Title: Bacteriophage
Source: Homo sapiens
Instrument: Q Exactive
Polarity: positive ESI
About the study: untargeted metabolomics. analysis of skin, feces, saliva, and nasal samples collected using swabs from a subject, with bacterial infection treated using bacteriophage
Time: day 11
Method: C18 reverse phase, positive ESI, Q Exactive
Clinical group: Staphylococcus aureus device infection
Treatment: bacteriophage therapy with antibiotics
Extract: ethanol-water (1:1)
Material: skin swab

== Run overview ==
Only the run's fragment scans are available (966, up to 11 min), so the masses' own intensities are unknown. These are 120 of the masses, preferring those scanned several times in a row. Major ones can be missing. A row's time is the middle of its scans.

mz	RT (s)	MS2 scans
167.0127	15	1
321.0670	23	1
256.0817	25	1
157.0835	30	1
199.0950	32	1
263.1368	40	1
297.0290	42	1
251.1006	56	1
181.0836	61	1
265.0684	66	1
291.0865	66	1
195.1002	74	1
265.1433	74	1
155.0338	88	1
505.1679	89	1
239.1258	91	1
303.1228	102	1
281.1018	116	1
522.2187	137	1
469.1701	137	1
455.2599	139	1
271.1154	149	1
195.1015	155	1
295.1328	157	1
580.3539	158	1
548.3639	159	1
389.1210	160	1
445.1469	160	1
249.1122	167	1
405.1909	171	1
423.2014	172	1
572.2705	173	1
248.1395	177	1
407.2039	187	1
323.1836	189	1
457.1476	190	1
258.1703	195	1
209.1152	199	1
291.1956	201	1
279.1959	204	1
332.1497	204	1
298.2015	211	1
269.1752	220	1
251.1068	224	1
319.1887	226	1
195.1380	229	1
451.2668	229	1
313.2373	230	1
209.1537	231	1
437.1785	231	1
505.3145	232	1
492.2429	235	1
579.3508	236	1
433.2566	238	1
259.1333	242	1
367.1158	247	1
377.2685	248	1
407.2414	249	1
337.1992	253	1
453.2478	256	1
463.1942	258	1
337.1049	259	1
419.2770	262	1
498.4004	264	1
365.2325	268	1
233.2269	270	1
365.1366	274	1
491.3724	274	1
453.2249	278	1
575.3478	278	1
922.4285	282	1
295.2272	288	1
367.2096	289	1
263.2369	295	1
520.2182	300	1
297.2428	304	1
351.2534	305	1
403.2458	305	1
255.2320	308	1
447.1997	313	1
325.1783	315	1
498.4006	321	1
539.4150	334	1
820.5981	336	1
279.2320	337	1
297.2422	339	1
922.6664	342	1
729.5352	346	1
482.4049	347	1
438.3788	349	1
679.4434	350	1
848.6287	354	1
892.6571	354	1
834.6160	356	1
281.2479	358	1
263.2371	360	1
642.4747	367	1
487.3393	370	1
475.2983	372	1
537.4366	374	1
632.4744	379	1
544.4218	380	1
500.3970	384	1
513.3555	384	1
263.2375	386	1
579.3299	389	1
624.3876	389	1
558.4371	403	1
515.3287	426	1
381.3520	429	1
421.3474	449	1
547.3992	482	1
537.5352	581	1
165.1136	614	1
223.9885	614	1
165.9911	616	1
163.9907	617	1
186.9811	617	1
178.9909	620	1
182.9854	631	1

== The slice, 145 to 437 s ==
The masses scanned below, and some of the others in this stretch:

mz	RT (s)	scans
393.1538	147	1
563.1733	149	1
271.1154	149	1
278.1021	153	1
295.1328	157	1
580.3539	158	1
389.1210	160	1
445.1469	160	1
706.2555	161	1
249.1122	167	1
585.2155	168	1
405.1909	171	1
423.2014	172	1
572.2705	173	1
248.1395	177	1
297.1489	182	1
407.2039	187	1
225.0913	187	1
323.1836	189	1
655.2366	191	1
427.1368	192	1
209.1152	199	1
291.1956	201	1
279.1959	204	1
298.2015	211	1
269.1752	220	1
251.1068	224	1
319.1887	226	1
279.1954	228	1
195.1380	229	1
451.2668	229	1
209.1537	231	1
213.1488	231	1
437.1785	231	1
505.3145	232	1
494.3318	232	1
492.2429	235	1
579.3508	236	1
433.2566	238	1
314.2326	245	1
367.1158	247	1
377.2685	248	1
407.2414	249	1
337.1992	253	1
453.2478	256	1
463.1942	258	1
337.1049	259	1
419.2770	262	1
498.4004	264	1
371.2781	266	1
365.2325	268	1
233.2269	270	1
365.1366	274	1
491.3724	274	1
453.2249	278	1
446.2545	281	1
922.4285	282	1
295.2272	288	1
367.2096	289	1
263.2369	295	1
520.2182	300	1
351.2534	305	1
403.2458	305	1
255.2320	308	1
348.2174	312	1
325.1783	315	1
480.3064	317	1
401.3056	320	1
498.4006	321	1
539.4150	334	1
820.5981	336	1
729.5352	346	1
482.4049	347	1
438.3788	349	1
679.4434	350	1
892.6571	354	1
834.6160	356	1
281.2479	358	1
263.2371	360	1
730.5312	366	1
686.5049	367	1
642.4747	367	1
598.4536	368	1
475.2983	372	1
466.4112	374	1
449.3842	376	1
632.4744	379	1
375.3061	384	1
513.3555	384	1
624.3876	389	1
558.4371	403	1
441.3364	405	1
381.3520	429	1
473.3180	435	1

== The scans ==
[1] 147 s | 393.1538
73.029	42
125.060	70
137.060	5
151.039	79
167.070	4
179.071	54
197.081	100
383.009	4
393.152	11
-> The ion is C20H25O8+. Estimated probability 1.00. Likely class: Organooxygen compounds.
Assigned peaks:
  393.152 C20H25O8+ (precursor)
  197.081 C10H13O4+
  179.071 C10H11O3+
  167.070 C9H11O3+
  151.039 C8H7O3+
  137.060 C8H9O2+
  125.060 C7H9O2+
  73.029 C3H5O2+

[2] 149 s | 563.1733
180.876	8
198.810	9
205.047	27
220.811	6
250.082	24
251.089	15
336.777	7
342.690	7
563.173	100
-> Ion C25H32NaO13+, likely [M+Na]+ of C25H32O13; structure open. Estimated probability 0.90.
Assigned peaks:
  563.173 C25H32NaO13+ (precursor)
  251.089 C11H16NaO5+
  250.082 C11H15NaO5+•
  205.047 C9H10NaO4+

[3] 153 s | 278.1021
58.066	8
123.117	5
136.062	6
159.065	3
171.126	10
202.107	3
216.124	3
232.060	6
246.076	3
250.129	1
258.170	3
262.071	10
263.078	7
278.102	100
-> Precursor loses CH4O to 246.076, C2H6O to 232.060. By mass alone: 136.062 C5H6N5+, 58.066 C3H8N+.

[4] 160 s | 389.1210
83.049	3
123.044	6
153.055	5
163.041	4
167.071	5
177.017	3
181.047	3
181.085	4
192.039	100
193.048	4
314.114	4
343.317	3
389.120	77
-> Ion C18H22NaO8+, likely [M+Na]+ of C18H22O8; structure open. Estimated probability 0.96.
Assigned peaks:
  389.120 C18H22NaO8+ (precursor)
  193.048 C8H10NaO4+
  192.039 C8H9NaO4+•
  181.085 C10H13O3+
  167.071 C9H11O3+
  153.055 C8H9O3+
  123.044 C7H7O2+
Candidates for C18H22O8 [M+Na]+, with the chance of each:
  0.14 COc1cc(C(O)C(CO)Oc2c(OC)cc(O)cc2OC)ccc1O
  0.03 COc1cc(C(O)COc2c(OC)cc(O)cc2OC)cc(OC)c1O (in silico)
  0.83 not listed

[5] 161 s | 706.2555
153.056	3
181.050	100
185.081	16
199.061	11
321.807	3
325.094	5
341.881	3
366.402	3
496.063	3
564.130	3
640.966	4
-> Ion C30H44NO18+, likely [M+NH4]+ of C30H40O18; structure open. Estimated probability 0.97. Likely class: Tannins.
Assigned peaks:
  199.061 C9H11O5+
  185.081 C9H13O4+
  181.050 C9H9O4+

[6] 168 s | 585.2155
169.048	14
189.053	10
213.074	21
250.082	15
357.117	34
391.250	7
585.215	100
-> Ion C25H38NaO14+, likely [M+Na]+ of C25H38O14; structure open. Estimated probability 0.97. Likely class: Saccharolipids.
Assigned peaks:
  585.215 C25H38NaO14+ (precursor)
  357.117 C14H22NaO9+
  250.082 C11H15NaO5+•
  213.074 C8H14NaO5+
  189.053 C9H10NaO3+
  169.048 C6H10NaO4+
Candidates for C25H38O14 [M+Na]+, with the chance of each:
  0.18 CCOC(=O)CC(C)(O)CC(=O)OCC1OC(Oc2c(OC)cc(CC(O)CO)cc2OC)C(O)C(O)C1O (in silico)
  0.82 not listed

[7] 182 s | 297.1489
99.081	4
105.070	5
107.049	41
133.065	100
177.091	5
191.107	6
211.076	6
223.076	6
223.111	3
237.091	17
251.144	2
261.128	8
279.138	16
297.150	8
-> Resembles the [M+H-H2O]+ spectrum of Enterolactone (O=C1OCC(Cc2cccc(O)c2)C1Cc1cccc(O)c1, m/z 281.1172); the precursor differs by +CH4. (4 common, 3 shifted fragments) Ion formula C19H21O3+. Treat the relationship as a lead only.
Assigned peaks:
  297.150 C19H21O3+ (precursor)
  279.138 C19H19O2+ (loss of H2O)
  261.128 C19H17O+ (loss of 2 H2O)
  251.144 C18H19O+ (loss of CH2O2)
  133.065 C9H9O+
  107.049 C7H7O+
  105.070 C8H9+

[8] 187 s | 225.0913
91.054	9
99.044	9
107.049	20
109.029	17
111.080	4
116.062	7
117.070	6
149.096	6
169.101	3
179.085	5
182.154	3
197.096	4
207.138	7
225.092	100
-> The ion is C15H13O2+. Estimated probability 1.00.
Assigned peaks:
  225.092 C15H13O2+ (precursor)
  197.096 C14H13O+ (loss of CO)
  179.085 C14H11+ (loss of CH2O2)
  169.101 C13H13+ (loss of C2O2)
  117.070 C9H9+
  116.062 C9H8+•
  109.029 C6H5O2+
  107.049 C7H7O+
  99.044 C5H7O2+
  91.054 C7H7+

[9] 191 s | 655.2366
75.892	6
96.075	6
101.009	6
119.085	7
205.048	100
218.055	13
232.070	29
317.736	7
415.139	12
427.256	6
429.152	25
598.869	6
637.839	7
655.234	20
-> Ion C32H40NaO13+, likely [M+Na]+ of C32H40O13; structure open. Estimated probability 0.94.
Assigned peaks:
  655.234 C32H40NaO13+ (precursor)
  429.152 C21H26NaO8+
  415.139 C22H23O8+
  232.070 C11H13NaO4+•
  218.055 C10H11NaO4+•
  205.048 C9H10NaO4+
  119.085 C9H11+
Candidates for C32H40O13 [M+Na]+, with the chance of each:
  0.08 COc1cc(C(O)C(CO)Oc2c(OC)cc(C(O)C(CO)Oc3c(OC)cc(C=CCO)cc3OC)cc2OC)ccc1O (in silico)
  0.03 COc1cc(C(O)C(CO)Oc2c(OC)cc(C=CCO)cc2OC)ccc1OC(CO)C(O)c1cc(OC)c(O)c(OC)c1 (in silico)
  0.89 not listed

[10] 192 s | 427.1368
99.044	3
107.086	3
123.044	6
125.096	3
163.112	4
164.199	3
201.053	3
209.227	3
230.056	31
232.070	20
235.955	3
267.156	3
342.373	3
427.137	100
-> Ion C21H24NaO8+, likely [M+Na]+ of C21H24O8; structure open. Estimated probability 0.92.
Assigned peaks:
  427.137 C21H24NaO8+ (precursor)
  232.070 C11H13NaO4+•
  230.056 C11H11NaO4+•
  201.053 C10H10NaO3+
  163.112 C11H15O+
  125.096 C8H13O+
  123.044 C7H7O2+
  107.086 C8H11+
  99.044 C5H7O2+
Candidates for C21H24O8 [M+Na]+, with the chance of each:
  0.06 armaosigenin, COc1cc(C(O)C(CO)Oc2c(OC)cc(C=CC=O)cc2OC)ccc1O
  0.04 COC(=O)C=Cc1ccc(OC(CO)C(O)c2ccc(O)c(OC)c2)c(OC)c1
  0.90 not listed

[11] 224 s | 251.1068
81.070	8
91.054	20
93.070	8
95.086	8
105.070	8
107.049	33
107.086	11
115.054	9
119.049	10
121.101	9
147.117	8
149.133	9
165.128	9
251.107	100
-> The ion is C17H15O2+. This scan alone may not settle the call. Estimated probability 0.94.
Assigned peaks:
  251.107 C17H15O2+ (precursor)
  119.049 C8H7O+
  115.054 C9H7+
  107.049 C7H7O+
  105.070 C8H9+
  93.070 C7H9+
  91.054 C7H7+
  81.070 C6H9+

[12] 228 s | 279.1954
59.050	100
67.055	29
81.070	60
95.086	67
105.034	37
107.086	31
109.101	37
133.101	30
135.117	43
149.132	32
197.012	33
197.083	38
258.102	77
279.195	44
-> Ion C17H27O3+, likely [M+H]+ of C17H26O3; structure open. Estimated probability 0.84.
Assigned peaks:
  279.195 C17H27O3+ (precursor)
  149.132 C11H17+
  135.117 C10H15+
  133.101 C10H13+
  109.101 C8H13+
  107.086 C8H11+
  105.034 C7H5O+
  95.086 C7H11+
  81.070 C6H9+
  67.055 C5H7+
  59.050 C3H7O+

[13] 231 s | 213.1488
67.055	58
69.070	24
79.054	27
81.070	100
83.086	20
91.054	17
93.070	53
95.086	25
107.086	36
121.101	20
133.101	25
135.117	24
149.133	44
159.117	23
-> The ion is C12H21O3+. Estimated probability 1.00.
Assigned peaks:
  159.117 C12H15+ (loss of 3 H2O)
  149.133 C11H17+ (loss of CH2O2 + H2O)
  135.117 C10H15+ (loss of C2H6O3)
  133.101 C10H13+
  121.101 C9H13+ (loss of C3H8O3)
  107.086 C8H11+
  95.086 C7H11+
  93.070 C7H9+
  91.054 C7H7+
  83.086 C6H11+
  81.070 C6H9+
  79.054 C6H7+
  69.070 C5H9+
  67.055 C5H7+

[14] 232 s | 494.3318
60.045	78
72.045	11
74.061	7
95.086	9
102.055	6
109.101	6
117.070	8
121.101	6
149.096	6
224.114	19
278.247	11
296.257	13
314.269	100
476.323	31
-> Ion C24H48NO9+, likely [M+H]+ of C24H47NO9; structure open. Estimated probability 0.72.
Assigned peaks:
  476.323 C24H46NO8+ (loss of H2O)
  314.269 C18H36NO3+
  224.114 C8H18NO6+
  149.096 C10H13O+
  121.101 C9H13+
  117.070 C9H9+
  109.101 C8H13+
  102.055 C4H8NO2+
  95.086 C7H11+
  74.061 C3H8NO+
  72.045 C3H6NO+
  60.045 C2H6NO+

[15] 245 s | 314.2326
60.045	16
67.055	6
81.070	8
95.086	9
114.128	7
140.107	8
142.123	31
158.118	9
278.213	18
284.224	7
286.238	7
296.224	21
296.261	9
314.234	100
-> The ion is C17H32NO4+. Estimated probability 0.97.
Assigned peaks:
  314.234 C17H32NO4+ (precursor)
  286.238 C16H32NO3+ (loss of CO)
  158.118 C8H16NO2+
  142.123 C8H16NO+
  140.107 C8H14NO+
  114.128 C7H16N+
  95.086 C7H11+
  81.070 C6H9+
  67.055 C5H7+
  60.045 C2H6NO+

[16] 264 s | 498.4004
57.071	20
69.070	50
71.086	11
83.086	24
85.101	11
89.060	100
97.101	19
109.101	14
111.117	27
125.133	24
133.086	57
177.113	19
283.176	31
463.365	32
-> Ion C25H56NO8+, likely [M+NH4]+ of C25H52O8; structure open. Estimated probability 0.98.
Assigned peaks:
  463.365 C25H51O7+ (loss of H2O + NH3)
  283.176 C12H27O7+
  177.113 C8H17O4+
  133.086 C6H13O3+
  125.133 C9H17+
  111.117 C8H15+
  109.101 C8H13+
  97.101 C7H13+
  89.060 C4H9O2+
  85.101 C6H13+
  83.086 C6H11+
  71.086 C5H11+
  69.070 C5H9+
  57.071 C4H9+
Candidates for C25H52O8 [M+NH4]+, with the chance of each:
  0.08 CCCCCCCCCCCC(O)COCCOCCOCCOCCOCCOCCO (in silico)
  0.05 CCCCCCCCCCC(O)CCOCCOCCOCCOCCOCCOCCO (in silico)
  0.87 not listed

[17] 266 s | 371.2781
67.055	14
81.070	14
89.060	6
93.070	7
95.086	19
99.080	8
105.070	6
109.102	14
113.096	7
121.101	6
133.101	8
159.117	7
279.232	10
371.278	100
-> Ion C21H39O5+, likely [M+H]+ of C21H38O5; structure open. Estimated probability 0.70.
Assigned peaks:
  371.278 C21H39O5+ (precursor)
  279.232 C18H31O2+ (loss of C3H8O3)
  159.117 C12H15+
  133.101 C10H13+
  121.101 C9H13+
  113.096 C7H13O+
  109.102 C8H13+
  105.070 C8H9+
  99.080 C6H11O+
  95.086 C7H11+
  93.070 C7H9+
  81.070 C6H9+
  67.055 C5H7+

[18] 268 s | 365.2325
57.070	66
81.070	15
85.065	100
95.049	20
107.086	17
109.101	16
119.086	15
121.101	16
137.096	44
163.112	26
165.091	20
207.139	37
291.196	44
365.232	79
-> Tentative composition C21H33O5+. Another ion of the same compound would help confirm this. Estimated probability 0.68.
Assigned peaks:
  365.232 C21H33O5+ (precursor)
  291.196 C18H27O3+ (loss of C3H6O2)
  207.139 C13H19O2+
  165.091 C10H13O2+
  163.112 C11H15O+
  137.096 C9H13O+
  121.101 C9H13+
  119.086 C9H11+
  109.101 C8H13+
  107.086 C8H11+
  95.049 C6H7O+
  85.065 C5H9O+
  81.070 C6H9+
  57.070 C4H9+

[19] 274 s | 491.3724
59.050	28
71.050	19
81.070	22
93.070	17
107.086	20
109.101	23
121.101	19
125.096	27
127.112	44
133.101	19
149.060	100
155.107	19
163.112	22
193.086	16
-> Tentative composition C30H51O5+. Estimated probability 0.86.
Assigned peaks:
  193.086 C11H13O3+
  163.112 C11H15O+
  155.107 C9H15O2+
  149.060 C9H9O2+
  133.101 C10H13+
  127.112 C8H15O+
  125.096 C8H13O+
  121.101 C9H13+
  109.101 C8H13+
  107.086 C8H11+
  93.070 C7H9+
  81.070 C6H9+
  71.050 C4H7O+
  59.050 C3H7O+

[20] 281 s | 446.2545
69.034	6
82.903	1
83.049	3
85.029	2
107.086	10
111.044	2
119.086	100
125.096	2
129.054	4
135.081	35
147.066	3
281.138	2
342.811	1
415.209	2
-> Ion C25H36NO6+, likely [M+NH4]+ of C25H32O6; structure open. Estimated probability 0.90.
Assigned peaks:
  135.081 C9H11O+
  119.086 C9H11+
  107.086 C8H11+
  69.034 C4H5O+
Candidates for C25H32O6 [M+NH4]+, with the chance of each:
  0.13 Cc1ccc(C2OC(C(O)CO)C3OC(c4ccc(C)c(C)c4)OC(C)C3O2)cc1C
  0.09 Cc1ccc(C2OC3COC(c4ccc(C(C)C)cc4)OC3C(C(O)CO)O2)cc1C
  0.05 Cc1ccc(C2OCC3OC(c4ccc(C(C)C)cc4)OC(C(O)CO)C3O2)cc1C
  0.73 not listed

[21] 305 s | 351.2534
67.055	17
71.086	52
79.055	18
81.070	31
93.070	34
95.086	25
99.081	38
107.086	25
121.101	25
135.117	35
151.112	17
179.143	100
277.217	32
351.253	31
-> The ion is C21H35O4+. Estimated probability 1.00.
Assigned peaks:
  351.253 C21H35O4+ (precursor)
  277.217 C18H29O2+ (loss of C3H6O2)
  179.143 C12H19O+
  151.112 C10H15O+
  135.117 C10H15+
  121.101 C9H13+
  107.086 C8H11+
  99.081 C6H11O+
  95.086 C7H11+
  93.070 C7H9+
  81.070 C6H9+
  79.055 C6H7+
  71.086 C5H11+
  67.055 C5H7+

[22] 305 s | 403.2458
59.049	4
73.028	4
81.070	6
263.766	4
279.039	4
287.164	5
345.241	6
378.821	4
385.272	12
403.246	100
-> Tentative composition C22H36NaO5+. Another ion of the same compound would help confirm this.

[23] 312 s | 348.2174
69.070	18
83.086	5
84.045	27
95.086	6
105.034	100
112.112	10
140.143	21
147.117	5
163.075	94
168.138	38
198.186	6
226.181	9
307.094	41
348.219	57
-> The ion is C20H30NO4+. Estimated probability 0.99. Likely class: Benzene and substituted derivatives.
Assigned peaks:
  348.219 C20H30NO4+ (precursor)
  226.181 C13H24NO2+
  198.186 C12H24NO+
  168.138 C10H18NO+
  163.075 C10H11O2+
  147.117 C11H15+
  140.143 C9H18N+
  112.112 C7H14N+
  105.034 C7H5O+
  95.086 C7H11+
  84.045 C4H6NO+
  83.086 C6H11+
  69.070 C5H9+

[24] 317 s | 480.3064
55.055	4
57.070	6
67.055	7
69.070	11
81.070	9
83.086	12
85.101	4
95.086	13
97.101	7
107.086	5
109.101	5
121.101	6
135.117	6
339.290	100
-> The ion is C23H47NO7P+. Estimated probability 1.00. Likely class: Glycerophospholipids.
Assigned peaks:
  339.290 C21H39O3+
  135.117 C10H15+
  121.101 C9H13+
  109.101 C8H13+
  107.086 C8H11+
  97.101 C7H13+
  95.086 C7H11+
  83.086 C6H11+
  81.070 C6H9+
  69.070 C5H9+
  67.055 C5H7+
  57.070 C4H9+

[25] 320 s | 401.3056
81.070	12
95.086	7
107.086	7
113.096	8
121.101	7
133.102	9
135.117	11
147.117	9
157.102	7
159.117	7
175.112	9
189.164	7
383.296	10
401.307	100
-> Level 3: related to the [M+H-H2O]+ ion of Obeticholic acid, CCC1C(O)C2C3CCC(C(C)CCC(=O)O)C3(C)CCC2C2(C)CCC(O)CC12, with -H2 (-2.0157 Da). (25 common, 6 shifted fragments) Ion formula C26H41O3+. The formula is firmer than the structure.
Assigned peaks:
  401.307 C26H41O3+ (precursor)
  189.164 C14H21+
  175.112 C12H15O+
  159.117 C12H15+
  157.102 C12H13+
  147.117 C11H15+
  135.117 C10H15+
  133.102 C10H13+
  121.101 C9H13+
  107.086 C8H11+
  95.086 C7H11+
  81.070 C6H9+

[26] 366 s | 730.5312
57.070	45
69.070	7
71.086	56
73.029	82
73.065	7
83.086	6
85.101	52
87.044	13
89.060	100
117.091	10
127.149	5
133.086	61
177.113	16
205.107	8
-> By mass alone: 133.086 C6H13O3+, 127.149 C9H19+, 117.091 C6H13O2+, 89.060 C4H9O2+, 87.044 C4H7O2+, 85.101 C6H13+, 83.086 C6H11+, 73.065 C4H9O+, 73.029 C3H5O2+, 71.086 C5H11+, 69.070 C5H9+, 57.070 C4H9+. Tentative formulas, best first: C36H76NO13+ 0.28.

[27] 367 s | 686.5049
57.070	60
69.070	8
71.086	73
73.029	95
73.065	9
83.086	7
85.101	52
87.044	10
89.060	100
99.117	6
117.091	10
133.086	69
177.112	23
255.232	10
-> Ion C34H72NO12+, likely [M+NH4]+ of C34H68O12; structure open. Estimated probability 0.98. Likely class: Carboxylic acids and derivatives.
Assigned peaks:
  255.232 C16H31O2+
  177.112 C8H17O4+
  133.086 C6H13O3+
  117.091 C6H13O2+
  99.117 C7H15+
  89.060 C4H9O2+
  87.044 C4H7O2+
  85.101 C6H13+
  83.086 C6H11+
  73.065 C4H9O+
  73.029 C3H5O2+
  71.086 C5H11+
  69.070 C5H9+
  57.070 C4H9+
Candidates for C34H68O12 [M+NH4]+, with the chance of each:
  0.17 CCCCCCCCCCCCCOCCOCCOCCOCCOCCOCCOCCOCCOCCOCCC(=O)O
  0.12 CCCCCCCCCCCCCOCCOCCOCCOCCOCCOCCOCCOCCOCCOCCOC=O (in silico)
  0.71 not listed

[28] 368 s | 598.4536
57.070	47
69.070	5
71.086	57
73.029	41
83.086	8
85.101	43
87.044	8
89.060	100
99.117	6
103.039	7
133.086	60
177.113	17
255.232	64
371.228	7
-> Tentatively CCCCCCCCCCCCCC(=O)OCCOCCOCCOCCOCCOCCOCCOCCO or a related isomer (C30H60O10, [M+NH4]+). Estimated probability 0.65. Likely class: Fatty Acyls. This scan alone may not settle the call.
Assigned peaks:
  371.228 C16H35O9+
  255.232 C16H31O2+
  177.113 C8H17O4+
  133.086 C6H13O3+
  103.039 C4H7O3+
  99.117 C7H15+
  89.060 C4H9O2+
  87.044 C4H7O2+
  85.101 C6H13+
  83.086 C6H11+
  73.029 C3H5O2+
  71.086 C5H11+
  69.070 C5H9+
  57.070 C4H9+

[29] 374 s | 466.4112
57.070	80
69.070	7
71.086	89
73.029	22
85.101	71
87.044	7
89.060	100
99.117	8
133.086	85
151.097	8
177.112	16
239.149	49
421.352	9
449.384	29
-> Tentatively CCCCCCCCCCCCCCCOCCOCCOCCOCCOCCO or a related isomer (C25H52O6, [M+NH4]+). Estimated probability 0.54. Likely class: Organooxygen compounds.
Assigned peaks:
  449.384 C25H53O6+ (loss of NH3)
  421.352 C23H49O6+ (loss of C2H7N)
  239.149 C10H23O6+
  151.097 C6H15O4+
  99.117 C7H15+
  87.044 C4H7O2+
  85.101 C6H13+
  73.029 C3H5O2+
  71.086 C5H11+
  69.070 C5H9+
  57.070 C4H9+

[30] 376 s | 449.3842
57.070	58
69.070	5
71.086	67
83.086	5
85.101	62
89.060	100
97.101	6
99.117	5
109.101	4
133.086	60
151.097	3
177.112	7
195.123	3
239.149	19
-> Elutes with scan 29, and together they fit one molecule, C25H52O6, as [M+NH4]+ there and [M+H]+ here. So this ion is probably C25H53O6+.
Assigned peaks:
  239.149 C10H23O6+
  99.117 C7H15+
  97.101 C7H13+
  85.101 C6H13+
  83.086 C6H11+
  71.086 C5H11+
  69.070 C5H9+
  57.070 C4H9+

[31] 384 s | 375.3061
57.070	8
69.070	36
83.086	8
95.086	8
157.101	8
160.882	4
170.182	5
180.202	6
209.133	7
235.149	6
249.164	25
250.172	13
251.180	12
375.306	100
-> The ion is C28H39+. Estimated probability 1.00.
Assigned peaks:
  375.306 C28H39+ (precursor)
  251.180 C19H23+
  250.172 C19H22+•
  249.164 C19H21+
  235.149 C18H19+
  209.133 C16H17+
  157.101 C12H13+
  95.086 C7H11+
  83.086 C6H11+
  69.070 C5H9+
  57.070 C4H9+

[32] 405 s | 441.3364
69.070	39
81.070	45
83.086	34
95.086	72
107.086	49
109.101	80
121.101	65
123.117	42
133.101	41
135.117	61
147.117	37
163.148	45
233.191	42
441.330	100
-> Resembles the [M+H-H2O]+ spectrum of Beta-Boswellic acid (CC1CCC2(C)CCC3(C)C(=CCC4C5(C)CCC(O)C(C)(C(=O)O)C5CCC43C)C2C1C, m/z 439.3571); the precursor differs by +O -CH2. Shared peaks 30, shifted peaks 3. Ion formula C29H45O3+. The formula is firmer than the structure.
Assigned peaks:
  233.191 C16H25O+
  163.148 C12H19+
  147.117 C11H15+
  135.117 C10H15+
  133.101 C10H13+
  123.117 C9H15+
  121.101 C9H13+
  109.101 C8H13+
  107.086 C8H11+
  95.086 C7H11+
  83.086 C6H11+
  81.070 C6H9+
  69.070 C5H9+

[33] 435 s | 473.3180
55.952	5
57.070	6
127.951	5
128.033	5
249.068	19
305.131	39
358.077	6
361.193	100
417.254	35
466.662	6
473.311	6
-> Ion C29H46O3P+, likely [M+H]+ of C29H45O3P; structure open. Estimated probability 0.91. Likely class: Benzene and substituted derivatives.
Assigned peaks:
  417.254 C25H38O3P+ (loss of C4H8)
  361.193 C21H30O3P+
  305.131 C17H22O3P+
  249.068 C13H14O3P+
  57.070 C4H9+
Candidates for C29H45O3P [M+H]+, with the chance of each:
  0.25 CC(C)(C)c1ccc(OP(C)(=O)Oc2ccc(C(C)(C)C)cc2C(C)(C)C)c(C(C)(C)C)c1
  0.14 bis(2,4-ditert-butylphenyl) methyl phosphite, COP(Oc1ccc(C(C)(C)C)cc1C(C)(C)C)Oc1ccc(C(C)(C)C)cc1C(C)(C)C
  0.11 Cc1cc(C(C)(C)C)c(OP(O)Oc2ccc(C(C)(C)C)cc2C(C)(C)C)c(C(C)(C)C)c1
  0.50 not listed

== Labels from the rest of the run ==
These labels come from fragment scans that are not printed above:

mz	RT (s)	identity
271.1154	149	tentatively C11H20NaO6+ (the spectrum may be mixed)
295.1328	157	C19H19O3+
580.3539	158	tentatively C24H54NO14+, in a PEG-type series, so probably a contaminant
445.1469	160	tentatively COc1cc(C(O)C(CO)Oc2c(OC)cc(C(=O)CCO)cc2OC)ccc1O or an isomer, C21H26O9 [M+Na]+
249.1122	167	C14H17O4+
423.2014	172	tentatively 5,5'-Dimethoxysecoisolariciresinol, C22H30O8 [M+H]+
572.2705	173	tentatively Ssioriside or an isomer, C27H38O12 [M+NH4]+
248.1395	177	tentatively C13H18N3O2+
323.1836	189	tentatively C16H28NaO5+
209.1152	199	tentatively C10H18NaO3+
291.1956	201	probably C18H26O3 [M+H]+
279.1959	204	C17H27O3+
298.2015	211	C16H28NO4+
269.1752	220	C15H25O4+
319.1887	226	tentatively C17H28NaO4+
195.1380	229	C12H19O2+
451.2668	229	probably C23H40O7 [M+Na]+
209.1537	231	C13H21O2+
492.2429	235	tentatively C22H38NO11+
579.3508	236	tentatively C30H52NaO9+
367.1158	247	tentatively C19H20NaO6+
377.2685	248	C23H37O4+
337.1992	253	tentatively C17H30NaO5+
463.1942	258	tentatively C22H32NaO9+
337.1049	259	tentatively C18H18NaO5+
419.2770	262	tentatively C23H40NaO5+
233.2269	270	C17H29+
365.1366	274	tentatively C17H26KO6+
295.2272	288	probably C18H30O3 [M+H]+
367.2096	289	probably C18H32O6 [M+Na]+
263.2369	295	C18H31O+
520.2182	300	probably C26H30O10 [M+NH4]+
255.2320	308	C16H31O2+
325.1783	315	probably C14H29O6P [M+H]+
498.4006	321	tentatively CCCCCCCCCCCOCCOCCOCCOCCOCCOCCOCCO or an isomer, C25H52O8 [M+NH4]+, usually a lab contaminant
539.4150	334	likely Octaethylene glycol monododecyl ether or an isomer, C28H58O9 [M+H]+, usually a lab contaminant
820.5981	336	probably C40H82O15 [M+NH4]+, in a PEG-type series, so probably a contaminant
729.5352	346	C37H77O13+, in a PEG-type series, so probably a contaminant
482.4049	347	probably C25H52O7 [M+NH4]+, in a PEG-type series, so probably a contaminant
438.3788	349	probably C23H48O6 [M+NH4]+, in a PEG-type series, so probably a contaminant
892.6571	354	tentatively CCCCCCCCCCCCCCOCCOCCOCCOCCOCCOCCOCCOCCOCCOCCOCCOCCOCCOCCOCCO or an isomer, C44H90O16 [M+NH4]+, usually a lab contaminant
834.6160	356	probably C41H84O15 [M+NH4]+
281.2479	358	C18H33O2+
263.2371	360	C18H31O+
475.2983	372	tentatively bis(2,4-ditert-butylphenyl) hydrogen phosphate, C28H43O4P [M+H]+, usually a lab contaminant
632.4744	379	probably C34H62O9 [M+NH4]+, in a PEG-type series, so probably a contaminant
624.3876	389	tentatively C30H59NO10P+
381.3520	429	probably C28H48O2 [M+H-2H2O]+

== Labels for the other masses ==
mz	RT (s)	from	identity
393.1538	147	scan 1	C20H25O8+
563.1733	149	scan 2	probably C25H32O13 [M+Na]+
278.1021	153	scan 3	unlabelled
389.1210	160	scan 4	probably C18H22O8 [M+Na]+
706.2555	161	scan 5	probably C30H40O18 [M+NH4]+
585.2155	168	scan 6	probably C25H38O14 [M+Na]+
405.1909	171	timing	probably [M+H-H2O]+ of the molecule that gives 423.2014 (tentatively 5,5'-Dimethoxysecoisolariciresinol)
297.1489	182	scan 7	C19H21O3+
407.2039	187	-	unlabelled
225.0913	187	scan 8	C15H13O2+
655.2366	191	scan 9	probably C32H40O13 [M+Na]+
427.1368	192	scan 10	probably C21H24O8 [M+Na]+
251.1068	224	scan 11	probably C17H15O2+
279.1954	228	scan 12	probably C17H26O3 [M+H]+
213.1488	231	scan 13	C12H21O3+
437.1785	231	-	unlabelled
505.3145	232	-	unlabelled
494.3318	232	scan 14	probably C24H47NO9 [M+H]+
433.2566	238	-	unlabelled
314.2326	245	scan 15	C17H32NO4+
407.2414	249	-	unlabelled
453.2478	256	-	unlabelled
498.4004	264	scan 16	probably C25H52O8 [M+NH4]+, in a PEG-type series, so probably a contaminant
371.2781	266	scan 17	probably C21H38O5 [M+H]+
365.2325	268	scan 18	tentatively C21H33O5+
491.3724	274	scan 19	tentatively C30H51O5+
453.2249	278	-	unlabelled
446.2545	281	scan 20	probably C25H32O6 [M+NH4]+
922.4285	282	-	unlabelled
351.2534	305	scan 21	C21H35O4+
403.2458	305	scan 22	tentatively C22H36NaO5+
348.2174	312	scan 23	C20H30NO4+
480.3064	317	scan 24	C23H47NO7P+
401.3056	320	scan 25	C26H41O3+
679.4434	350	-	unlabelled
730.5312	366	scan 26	unlabelled
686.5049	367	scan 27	probably C34H68O12 [M+NH4]+
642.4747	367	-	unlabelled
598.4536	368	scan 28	tentatively CCCCCCCCCCCCCC(=O)OCCOCCOCCOCCOCCOCCOCCOCCO or an isomer, C30H60O10 [M+NH4]+, usually a lab contaminant
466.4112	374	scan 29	tentatively CCCCCCCCCCCCCCCOCCOCCOCCOCCOCCO or an isomer, C25H52O6 [M+NH4]+, usually a lab contaminant
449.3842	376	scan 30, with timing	probably [M+H]+ of the molecule that gives 466.4112 (tentatively CCCCCCCCCCCCCCCOCCOCCOCCOCCOCCO or an isomer), usually a lab contaminant
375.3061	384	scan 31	C28H39+
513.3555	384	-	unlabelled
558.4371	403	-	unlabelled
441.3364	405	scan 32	C29H45O3+
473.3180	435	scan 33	probably C29H45O3P [M+H]+

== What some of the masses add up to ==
- At 172 s, 2 masses probably come from one molecule, tentatively 5,5'-Dimethoxysecoisolariciresinol (C22H30O8): 423.2014 [M+H]+ and 405.1909 [M+H-H2O]+.
- At 374 s, 2 masses probably come from one molecule, tentatively CCCCCCCCCCCCCCCOCCOCCOCCOCCOCCO or an isomer (C25H52O6), usually a lab contaminant: 466.4112 [M+NH4]+ and 449.3842 [M+H]+.